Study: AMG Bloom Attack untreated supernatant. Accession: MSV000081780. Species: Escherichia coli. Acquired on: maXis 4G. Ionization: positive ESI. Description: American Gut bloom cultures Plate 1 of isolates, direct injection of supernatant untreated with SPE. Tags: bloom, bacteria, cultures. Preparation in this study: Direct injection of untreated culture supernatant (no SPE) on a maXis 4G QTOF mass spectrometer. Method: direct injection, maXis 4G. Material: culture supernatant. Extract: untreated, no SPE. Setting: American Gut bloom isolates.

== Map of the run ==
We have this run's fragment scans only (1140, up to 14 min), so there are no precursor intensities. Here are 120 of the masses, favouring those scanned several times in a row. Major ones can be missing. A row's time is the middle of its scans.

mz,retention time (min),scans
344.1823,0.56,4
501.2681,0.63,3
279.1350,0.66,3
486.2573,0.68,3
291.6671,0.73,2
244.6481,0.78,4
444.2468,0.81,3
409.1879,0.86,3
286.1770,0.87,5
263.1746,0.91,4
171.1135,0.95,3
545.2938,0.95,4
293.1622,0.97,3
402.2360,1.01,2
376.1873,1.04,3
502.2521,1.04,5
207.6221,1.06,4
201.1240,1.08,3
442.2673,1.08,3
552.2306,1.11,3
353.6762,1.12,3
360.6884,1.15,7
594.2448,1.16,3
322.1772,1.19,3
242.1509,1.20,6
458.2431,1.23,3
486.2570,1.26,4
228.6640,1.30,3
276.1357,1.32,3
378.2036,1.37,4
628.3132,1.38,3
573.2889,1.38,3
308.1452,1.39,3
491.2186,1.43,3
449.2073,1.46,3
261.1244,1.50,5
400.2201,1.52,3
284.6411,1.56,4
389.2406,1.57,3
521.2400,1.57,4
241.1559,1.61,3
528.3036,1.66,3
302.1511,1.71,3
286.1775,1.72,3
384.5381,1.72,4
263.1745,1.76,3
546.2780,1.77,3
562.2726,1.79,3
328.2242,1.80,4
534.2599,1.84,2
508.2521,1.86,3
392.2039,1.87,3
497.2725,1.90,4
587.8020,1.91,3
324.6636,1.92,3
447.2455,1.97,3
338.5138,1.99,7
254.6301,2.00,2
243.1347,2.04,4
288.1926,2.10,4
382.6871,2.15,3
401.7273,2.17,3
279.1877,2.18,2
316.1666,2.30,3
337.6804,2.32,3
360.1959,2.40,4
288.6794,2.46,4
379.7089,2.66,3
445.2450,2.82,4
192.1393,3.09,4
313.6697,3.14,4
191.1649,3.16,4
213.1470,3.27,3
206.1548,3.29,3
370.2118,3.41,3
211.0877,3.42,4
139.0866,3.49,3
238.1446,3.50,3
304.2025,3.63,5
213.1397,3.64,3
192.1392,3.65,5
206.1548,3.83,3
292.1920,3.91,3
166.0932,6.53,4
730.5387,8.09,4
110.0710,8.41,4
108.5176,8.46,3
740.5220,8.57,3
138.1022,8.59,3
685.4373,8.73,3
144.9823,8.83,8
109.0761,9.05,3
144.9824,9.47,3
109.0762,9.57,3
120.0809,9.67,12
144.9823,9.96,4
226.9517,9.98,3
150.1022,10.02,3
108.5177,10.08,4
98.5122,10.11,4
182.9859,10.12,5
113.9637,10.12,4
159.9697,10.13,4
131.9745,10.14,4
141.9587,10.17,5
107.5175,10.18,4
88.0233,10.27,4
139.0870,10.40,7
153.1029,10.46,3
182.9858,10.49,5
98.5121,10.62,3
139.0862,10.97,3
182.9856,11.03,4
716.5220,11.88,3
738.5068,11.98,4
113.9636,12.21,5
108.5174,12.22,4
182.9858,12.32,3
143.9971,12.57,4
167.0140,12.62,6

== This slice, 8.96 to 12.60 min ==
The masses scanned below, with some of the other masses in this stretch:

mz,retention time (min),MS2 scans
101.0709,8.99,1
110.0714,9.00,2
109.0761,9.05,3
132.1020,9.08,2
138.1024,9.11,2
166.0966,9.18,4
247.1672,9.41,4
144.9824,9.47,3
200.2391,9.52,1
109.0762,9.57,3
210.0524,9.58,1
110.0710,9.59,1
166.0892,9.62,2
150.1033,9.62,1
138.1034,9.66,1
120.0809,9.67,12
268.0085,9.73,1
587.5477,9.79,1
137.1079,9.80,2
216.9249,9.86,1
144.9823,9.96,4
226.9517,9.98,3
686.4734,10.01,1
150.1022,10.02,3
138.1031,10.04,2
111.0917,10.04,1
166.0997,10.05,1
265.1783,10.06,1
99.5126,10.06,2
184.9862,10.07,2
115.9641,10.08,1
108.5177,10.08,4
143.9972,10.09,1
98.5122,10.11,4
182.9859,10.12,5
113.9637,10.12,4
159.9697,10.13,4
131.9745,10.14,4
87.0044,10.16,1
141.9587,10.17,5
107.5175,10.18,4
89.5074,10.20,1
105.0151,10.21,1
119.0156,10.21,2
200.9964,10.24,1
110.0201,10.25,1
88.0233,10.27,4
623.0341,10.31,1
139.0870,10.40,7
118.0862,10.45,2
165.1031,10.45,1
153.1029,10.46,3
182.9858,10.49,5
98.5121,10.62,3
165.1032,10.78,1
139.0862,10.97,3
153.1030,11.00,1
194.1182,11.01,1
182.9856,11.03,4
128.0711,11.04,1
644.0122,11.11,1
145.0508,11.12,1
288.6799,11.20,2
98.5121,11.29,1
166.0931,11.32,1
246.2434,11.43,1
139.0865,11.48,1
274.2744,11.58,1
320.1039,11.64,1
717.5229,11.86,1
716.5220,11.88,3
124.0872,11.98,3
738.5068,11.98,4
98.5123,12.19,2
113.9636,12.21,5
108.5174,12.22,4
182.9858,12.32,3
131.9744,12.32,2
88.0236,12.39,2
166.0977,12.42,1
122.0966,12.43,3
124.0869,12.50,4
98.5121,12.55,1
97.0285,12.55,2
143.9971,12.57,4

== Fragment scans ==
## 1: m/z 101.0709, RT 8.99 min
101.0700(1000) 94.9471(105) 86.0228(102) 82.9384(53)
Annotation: Ion formula probably C4H9N2O+.

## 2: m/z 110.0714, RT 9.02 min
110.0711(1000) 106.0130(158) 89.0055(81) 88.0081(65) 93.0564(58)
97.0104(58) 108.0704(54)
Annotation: C5H8N3+; most likely C5H7N3 as [M+H]+. No structure assigned.

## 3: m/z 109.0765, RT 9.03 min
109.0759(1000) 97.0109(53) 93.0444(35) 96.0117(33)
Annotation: C6H9N2+; most likely C6H8N2 as [M+H]+. No structure assigned.

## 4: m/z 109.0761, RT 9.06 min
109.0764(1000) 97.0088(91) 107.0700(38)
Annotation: Composition C6H9N2+; not identified further. A better scan would help confirm this.

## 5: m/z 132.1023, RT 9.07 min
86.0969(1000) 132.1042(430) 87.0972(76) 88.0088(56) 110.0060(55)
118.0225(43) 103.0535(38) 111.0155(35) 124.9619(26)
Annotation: C6H14NO2+; most likely C6H13NO2 as [M+H]+. No structure assigned. Confidence 0.87. Class: Carboxylic acids and derivatives. A better scan would help confirm this.
Assigned peaks:
- 86.0969 C5H12N+ (CH2O2 lost)

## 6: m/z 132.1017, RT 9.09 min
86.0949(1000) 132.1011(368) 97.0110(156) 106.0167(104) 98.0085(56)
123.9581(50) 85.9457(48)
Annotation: Ion formula probably C6H14NO2+. A better scan would help confirm this.

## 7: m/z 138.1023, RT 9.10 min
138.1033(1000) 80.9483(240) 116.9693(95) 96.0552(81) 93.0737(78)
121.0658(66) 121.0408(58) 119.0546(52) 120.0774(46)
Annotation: Ion formula probably C7H12N3+. A better scan would help confirm this.

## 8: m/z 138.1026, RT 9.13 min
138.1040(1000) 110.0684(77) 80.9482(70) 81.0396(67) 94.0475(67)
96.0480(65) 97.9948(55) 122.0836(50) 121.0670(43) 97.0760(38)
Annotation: Ion formula probably C7H12N3+. A better scan would help confirm this.

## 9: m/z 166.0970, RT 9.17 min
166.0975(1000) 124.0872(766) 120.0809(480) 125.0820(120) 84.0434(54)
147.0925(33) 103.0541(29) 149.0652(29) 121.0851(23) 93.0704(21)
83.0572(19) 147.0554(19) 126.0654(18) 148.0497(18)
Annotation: C8H12N3O+; most likely C8H11N3O as [M+H]+. No structure assigned. A better scan would help confirm this. Confidence 0.91.
Assigned peaks:
- 166.0975 precursor
- 124.0872 C6H10N3+ (C2H2O lost)
Structure candidates for C8H11N3O [M+H]+, most likely first:
- N-(2,5-dimethylpyrimidin-4-yl)acetamide, CC(=O)Nc1nc(C)ncc1C (in silico) (0.07)
- N-(4,6-dimethylpyrimidin-2-yl)acetamide, CC(=O)Nc1nc(C)cc(C)n1 (0.03)
- something else (0.90)

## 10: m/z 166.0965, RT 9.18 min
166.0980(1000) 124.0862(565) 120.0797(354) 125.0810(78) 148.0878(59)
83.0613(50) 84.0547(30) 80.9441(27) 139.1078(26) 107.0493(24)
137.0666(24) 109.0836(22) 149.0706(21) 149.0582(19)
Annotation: Losses from the precursor: C2H2O to 124.0862. Fragments with one fitting formula: 84.0547 C3H6N3+, 83.0613 C4H7N2+.

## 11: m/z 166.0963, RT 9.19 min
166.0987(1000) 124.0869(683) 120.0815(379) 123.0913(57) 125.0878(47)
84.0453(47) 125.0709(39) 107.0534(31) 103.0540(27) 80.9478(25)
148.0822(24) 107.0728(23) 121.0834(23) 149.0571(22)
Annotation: Fragments with one fitting formula: 123.0913 C7H11N2+, 120.0815 C8H10N+, 84.0453 C4H6NO+. Possible markers: 120.0815 (phenylalanine immonium).

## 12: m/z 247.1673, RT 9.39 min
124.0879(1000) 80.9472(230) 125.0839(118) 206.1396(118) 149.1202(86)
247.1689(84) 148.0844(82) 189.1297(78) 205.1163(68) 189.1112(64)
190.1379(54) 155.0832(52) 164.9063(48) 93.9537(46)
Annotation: Ion formula probably C12H19N6+. A better scan would help confirm this. Confidence 0.90.
Assigned peaks:
- 247.1689 precursor
- 206.1396 C10H16N5+ (C2H3N lost)
- 124.0879 C6H10N3+

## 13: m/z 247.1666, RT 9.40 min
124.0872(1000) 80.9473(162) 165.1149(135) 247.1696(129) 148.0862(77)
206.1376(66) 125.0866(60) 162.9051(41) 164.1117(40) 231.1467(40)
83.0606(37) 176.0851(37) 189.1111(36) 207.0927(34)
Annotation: Ion formula probably C12H19N6+. A better scan would help confirm this. Confidence 0.89.
Assigned peaks:
- 247.1696 precursor
- 148.0862 C8H10N3+ (C4H9N3 lost)
- 124.0872 C6H10N3+

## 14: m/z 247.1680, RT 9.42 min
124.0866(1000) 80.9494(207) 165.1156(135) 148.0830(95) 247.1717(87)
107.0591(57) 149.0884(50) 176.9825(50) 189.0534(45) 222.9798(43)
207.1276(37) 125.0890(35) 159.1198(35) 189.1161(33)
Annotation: Ion formula probably C12H19N6+. A better scan would help confirm this. Confidence 0.90.
Assigned peaks:
- 124.0866 C6H10N3+

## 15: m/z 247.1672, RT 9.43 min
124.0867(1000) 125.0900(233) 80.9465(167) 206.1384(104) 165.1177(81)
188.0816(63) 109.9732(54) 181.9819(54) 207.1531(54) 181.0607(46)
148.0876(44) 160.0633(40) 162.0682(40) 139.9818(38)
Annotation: Ion formula probably C12H19N6+. A better scan would help confirm this. Confidence 0.90.
Assigned peaks:
- 148.0876 C8H10N3+ (C4H9N3 lost)
- 124.0867 C6H10N3+

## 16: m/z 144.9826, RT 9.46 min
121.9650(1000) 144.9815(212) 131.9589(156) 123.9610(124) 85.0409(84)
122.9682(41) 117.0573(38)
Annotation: Reads as inorganic or metal-containing ion. Confidence 0.80.

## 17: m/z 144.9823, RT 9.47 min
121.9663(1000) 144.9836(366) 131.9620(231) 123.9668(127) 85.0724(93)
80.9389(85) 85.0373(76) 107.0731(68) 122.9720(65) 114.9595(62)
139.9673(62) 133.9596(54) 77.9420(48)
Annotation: Reads as inorganic or metal-containing ion. Confidence 0.80.

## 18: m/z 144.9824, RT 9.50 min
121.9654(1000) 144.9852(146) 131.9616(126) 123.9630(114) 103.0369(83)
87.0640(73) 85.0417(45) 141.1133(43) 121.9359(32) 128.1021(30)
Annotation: Reads as inorganic or metal-containing ion. Confidence 0.80.

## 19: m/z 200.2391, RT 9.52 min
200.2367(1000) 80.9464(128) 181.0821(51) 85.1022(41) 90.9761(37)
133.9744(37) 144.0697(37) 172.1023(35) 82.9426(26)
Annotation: Ion formula probably C13H30N+. A better scan would help confirm this.

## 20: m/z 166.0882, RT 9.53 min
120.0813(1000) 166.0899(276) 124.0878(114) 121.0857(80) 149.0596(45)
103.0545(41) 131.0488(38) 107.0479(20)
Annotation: [M+H]+ of C9H11NO2; a weak lead is Phenylalanine, NC(Cc1ccccc1)C(=O)O or something close to it. Confidence 0.51. Class: Carboxylic acids and derivatives.
Assigned peaks:
- 149.0596 C9H9O2+ (NH3 lost)
- 120.0813 C8H10N+ (CH2O2 lost)
- 103.0545 C8H7+ (CH5NO2 lost)
Structure candidates for C9H11NO2 [M+H]+, most likely first:
- Phenylalanine, NC(Cc1ccccc1)C(=O)O (0.46)
- something else (0.54)

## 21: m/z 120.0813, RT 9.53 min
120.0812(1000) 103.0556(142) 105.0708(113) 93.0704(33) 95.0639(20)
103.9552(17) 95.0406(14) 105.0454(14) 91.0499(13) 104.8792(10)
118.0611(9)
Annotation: Composition C8H10N+; not identified further. A better scan would help confirm this.

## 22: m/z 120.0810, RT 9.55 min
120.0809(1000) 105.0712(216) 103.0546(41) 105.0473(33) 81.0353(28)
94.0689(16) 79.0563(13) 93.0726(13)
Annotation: Composition C8H10N+; not identified further. A better scan would help confirm this.

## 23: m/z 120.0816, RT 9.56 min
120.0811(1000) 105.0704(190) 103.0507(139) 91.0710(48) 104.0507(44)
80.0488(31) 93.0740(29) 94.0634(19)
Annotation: Composition C8H10N+; not identified further. A better scan would help confirm this.

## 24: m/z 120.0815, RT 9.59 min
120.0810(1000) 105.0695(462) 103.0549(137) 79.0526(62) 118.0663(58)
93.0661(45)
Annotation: Composition C8H10N+; not identified further. May be an in-source fragment.

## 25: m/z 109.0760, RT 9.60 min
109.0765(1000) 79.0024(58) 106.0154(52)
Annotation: Composition C6H9N2+; not identified further. A better scan would help confirm this.

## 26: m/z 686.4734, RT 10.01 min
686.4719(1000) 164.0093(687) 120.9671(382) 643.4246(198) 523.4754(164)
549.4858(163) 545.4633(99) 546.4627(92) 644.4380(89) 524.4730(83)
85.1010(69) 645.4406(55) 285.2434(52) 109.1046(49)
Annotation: C35H70NNaO8P+; most likely C35H70NO8P as [M+Na]+. No structure assigned. Confidence 0.94. Class: Glycerophospholipids.
Assigned peaks:
- 686.4719 precursor
- 549.4858 C33H66NaO4+
- 523.4754 C33H63O4+
- 285.2434 C17H33O3+
- 164.0093 C2H8NNaO4P+
- 85.1010 C6H13+

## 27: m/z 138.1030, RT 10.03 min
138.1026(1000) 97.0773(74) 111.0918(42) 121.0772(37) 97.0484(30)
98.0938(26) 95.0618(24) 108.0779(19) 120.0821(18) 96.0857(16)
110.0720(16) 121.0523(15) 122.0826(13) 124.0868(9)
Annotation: Composition C7H12N3+; not identified further. Confidence 0.98.
Assigned peaks:
- 138.1026 precursor
- 124.0868 C6H10N3+ (CH2 lost)
- 121.0772 C7H9N2+ (NH3 lost)
- 111.0918 C6H11N2+ (HCN lost)
- 110.0720 C5H8N3+ (C2H4 lost)
- 97.0773 C5H9N2+ (C2H3N lost)

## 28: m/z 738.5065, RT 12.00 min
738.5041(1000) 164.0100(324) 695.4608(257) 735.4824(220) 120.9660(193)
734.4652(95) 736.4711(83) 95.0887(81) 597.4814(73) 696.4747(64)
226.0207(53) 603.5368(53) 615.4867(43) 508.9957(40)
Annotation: C39H74NNaO8P+; most likely C39H74NO8P as [M+Na]+. No structure assigned. Confidence 0.75. Class: Glycerophospholipids.
Assigned peaks:
- 738.5041 precursor
- 695.4608 C37H69NaO8P+ (C2H5N lost)

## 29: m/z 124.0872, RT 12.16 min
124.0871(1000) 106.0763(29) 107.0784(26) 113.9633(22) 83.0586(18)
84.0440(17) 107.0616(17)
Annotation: Composition C6H10N3+; not identified further. A better scan would help confirm this.

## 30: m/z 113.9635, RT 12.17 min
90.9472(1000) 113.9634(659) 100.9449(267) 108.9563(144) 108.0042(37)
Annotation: Reads as iron adduct ion (FeC2H4NO+). A better scan would help confirm this. Confidence 0.92.

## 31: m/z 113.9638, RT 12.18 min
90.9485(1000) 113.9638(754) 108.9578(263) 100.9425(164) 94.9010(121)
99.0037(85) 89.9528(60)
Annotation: Reads as inorganic or metal-containing ion. Confidence 0.80.

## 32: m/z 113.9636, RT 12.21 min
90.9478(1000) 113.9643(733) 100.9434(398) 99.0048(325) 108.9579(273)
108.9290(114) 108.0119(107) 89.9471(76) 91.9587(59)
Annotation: Reads as inorganic or metal-containing ion. Confidence 0.80.

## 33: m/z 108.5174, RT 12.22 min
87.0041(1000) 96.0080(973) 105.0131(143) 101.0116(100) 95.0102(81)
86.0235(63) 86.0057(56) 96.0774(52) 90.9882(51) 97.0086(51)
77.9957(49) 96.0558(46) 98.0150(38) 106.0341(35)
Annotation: No confident match or formula.

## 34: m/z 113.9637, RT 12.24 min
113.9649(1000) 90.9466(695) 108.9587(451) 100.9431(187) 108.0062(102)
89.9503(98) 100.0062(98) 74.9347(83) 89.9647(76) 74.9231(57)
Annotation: Reads as inorganic or metal-containing ion. A better scan would help confirm this. Confidence 0.78.

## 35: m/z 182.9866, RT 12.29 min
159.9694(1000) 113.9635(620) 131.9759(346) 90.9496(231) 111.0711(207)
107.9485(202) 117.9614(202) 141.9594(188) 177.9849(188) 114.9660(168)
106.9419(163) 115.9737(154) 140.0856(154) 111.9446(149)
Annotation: Reads as inorganic or metal-containing ion. A better scan would help confirm this. Confidence 0.77.

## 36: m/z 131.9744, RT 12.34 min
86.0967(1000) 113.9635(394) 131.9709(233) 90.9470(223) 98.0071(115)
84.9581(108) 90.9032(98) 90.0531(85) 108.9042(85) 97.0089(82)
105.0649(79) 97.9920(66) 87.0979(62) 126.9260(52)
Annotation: Reads as iron adduct ion (FeC2H6NO2+). Confidence 0.95.

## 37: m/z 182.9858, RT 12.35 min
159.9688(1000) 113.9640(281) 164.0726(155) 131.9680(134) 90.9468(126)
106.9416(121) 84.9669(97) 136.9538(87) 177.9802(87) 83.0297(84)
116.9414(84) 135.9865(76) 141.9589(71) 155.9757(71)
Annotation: Reads as inorganic or metal-containing ion. A better scan would help confirm this. Confidence 0.78.

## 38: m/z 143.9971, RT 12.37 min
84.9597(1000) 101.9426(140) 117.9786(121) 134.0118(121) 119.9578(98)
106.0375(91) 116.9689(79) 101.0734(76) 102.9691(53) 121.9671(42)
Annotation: Reads as inorganic or metal-containing ion. Confidence 0.80.

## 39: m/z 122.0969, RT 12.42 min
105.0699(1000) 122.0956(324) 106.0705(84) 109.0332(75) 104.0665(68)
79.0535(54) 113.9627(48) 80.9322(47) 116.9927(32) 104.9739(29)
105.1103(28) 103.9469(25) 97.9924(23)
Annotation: Composition C8H12N+; not identified further. Confidence 0.94. Class: Benzene and substituted derivatives. A better scan would help confirm this.
Assigned peaks:
- 122.0956 precursor
- 105.0699 C8H9+ (NH3 lost)
- 79.0535 C6H7+ (C2H5N lost)

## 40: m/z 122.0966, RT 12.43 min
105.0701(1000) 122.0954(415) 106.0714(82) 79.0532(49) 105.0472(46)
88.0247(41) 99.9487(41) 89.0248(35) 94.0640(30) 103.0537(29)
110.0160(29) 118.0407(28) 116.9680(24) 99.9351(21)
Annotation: Composition C8H12N+; not identified further. Confidence 0.95. Class: Benzene and substituted derivatives. A better scan would help confirm this.
Assigned peaks:
- 122.0954 precursor
- 105.0701 C8H9+ (NH3 lost)

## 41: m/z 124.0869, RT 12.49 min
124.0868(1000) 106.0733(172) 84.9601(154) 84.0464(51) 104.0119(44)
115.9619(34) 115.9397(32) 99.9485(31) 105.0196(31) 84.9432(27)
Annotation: Composition C6H10N3+; not identified further. A better scan would help confirm this.

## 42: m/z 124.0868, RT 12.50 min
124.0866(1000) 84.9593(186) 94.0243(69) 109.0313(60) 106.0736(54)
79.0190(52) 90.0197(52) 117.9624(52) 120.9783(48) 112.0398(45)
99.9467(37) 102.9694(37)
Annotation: Ion formula probably C6H10N3+. A better scan would help confirm this.

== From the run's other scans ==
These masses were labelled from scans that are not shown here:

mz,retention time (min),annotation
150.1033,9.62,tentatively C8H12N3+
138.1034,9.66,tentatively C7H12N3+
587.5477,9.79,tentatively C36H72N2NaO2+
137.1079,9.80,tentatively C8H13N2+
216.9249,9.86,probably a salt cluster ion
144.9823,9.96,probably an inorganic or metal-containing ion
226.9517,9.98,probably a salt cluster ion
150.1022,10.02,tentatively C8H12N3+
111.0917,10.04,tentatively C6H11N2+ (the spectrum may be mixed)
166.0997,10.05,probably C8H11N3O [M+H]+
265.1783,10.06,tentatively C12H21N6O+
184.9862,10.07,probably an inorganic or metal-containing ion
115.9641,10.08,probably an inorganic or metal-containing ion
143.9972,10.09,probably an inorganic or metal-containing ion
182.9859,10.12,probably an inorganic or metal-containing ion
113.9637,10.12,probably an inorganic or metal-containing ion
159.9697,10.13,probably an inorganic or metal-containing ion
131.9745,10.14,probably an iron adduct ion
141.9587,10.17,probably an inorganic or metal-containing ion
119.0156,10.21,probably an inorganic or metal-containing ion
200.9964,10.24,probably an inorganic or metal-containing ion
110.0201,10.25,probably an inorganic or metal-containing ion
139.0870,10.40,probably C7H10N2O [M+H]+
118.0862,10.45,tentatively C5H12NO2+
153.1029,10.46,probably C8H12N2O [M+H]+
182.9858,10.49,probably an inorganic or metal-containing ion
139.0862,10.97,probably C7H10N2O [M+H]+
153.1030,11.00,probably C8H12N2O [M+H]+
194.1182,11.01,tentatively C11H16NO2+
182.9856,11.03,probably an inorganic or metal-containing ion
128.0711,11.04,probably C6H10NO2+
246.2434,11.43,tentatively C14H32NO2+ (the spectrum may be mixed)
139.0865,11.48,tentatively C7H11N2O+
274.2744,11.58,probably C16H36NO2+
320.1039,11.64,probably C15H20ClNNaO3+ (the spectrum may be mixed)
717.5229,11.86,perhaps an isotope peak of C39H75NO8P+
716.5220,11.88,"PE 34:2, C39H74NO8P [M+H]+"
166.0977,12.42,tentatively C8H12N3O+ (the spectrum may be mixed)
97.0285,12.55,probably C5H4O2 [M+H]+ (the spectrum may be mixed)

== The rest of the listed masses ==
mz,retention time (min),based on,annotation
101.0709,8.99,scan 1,tentatively C4H9N2O+
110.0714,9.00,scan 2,probably C5H7N3 [M+H]+
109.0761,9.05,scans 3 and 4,probably C6H8N2 [M+H]+
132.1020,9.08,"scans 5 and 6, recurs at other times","probably C6H13NO2 [M+H]+ (perhaps background, or a peak's tail)"
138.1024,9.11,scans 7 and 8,tentatively C7H12N3+
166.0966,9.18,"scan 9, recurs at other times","probably C8H11N3O [M+H]+ (perhaps background, or a peak's tail)"
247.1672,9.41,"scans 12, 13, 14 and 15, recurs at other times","tentatively C12H19N6+ (perhaps background, or a peak's tail)"
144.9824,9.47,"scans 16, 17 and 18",probably an inorganic or metal-containing ion
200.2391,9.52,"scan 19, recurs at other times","tentatively C13H30N+ (perhaps background, or a peak's tail)"
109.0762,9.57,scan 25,probably C6H9N2+
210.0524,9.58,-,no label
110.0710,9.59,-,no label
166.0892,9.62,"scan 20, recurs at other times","tentatively Phenylalanine or an isomer, C9H11NO2 [M+H]+ (perhaps background, or a peak's tail)"
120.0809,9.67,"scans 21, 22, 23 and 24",probably C8H10N+
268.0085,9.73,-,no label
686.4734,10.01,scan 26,probably C35H70NO8P [M+Na]+
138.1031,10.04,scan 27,C7H12N3+
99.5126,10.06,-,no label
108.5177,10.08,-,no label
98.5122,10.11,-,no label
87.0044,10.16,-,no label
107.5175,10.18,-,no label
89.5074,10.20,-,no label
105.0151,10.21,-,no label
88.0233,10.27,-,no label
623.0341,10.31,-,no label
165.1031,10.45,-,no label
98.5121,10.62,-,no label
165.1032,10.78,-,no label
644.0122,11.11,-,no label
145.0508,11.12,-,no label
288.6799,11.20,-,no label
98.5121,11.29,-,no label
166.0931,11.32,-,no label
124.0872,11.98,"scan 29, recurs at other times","probably C6H10N3+ (perhaps background, or a peak's tail)"
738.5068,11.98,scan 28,probably C39H74NO8P [M+Na]+
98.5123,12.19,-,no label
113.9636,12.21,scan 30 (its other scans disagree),probably an iron adduct ion
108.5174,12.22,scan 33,no label
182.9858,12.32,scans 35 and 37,probably an inorganic or metal-containing ion
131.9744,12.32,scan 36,probably an iron adduct ion
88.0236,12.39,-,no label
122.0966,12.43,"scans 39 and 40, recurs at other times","probably C8H12N+ (perhaps background, or a peak's tail)"
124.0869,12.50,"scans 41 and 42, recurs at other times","probably C6H10N3+ (perhaps background, or a peak's tail)"
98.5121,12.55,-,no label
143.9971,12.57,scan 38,probably an inorganic or metal-containing ion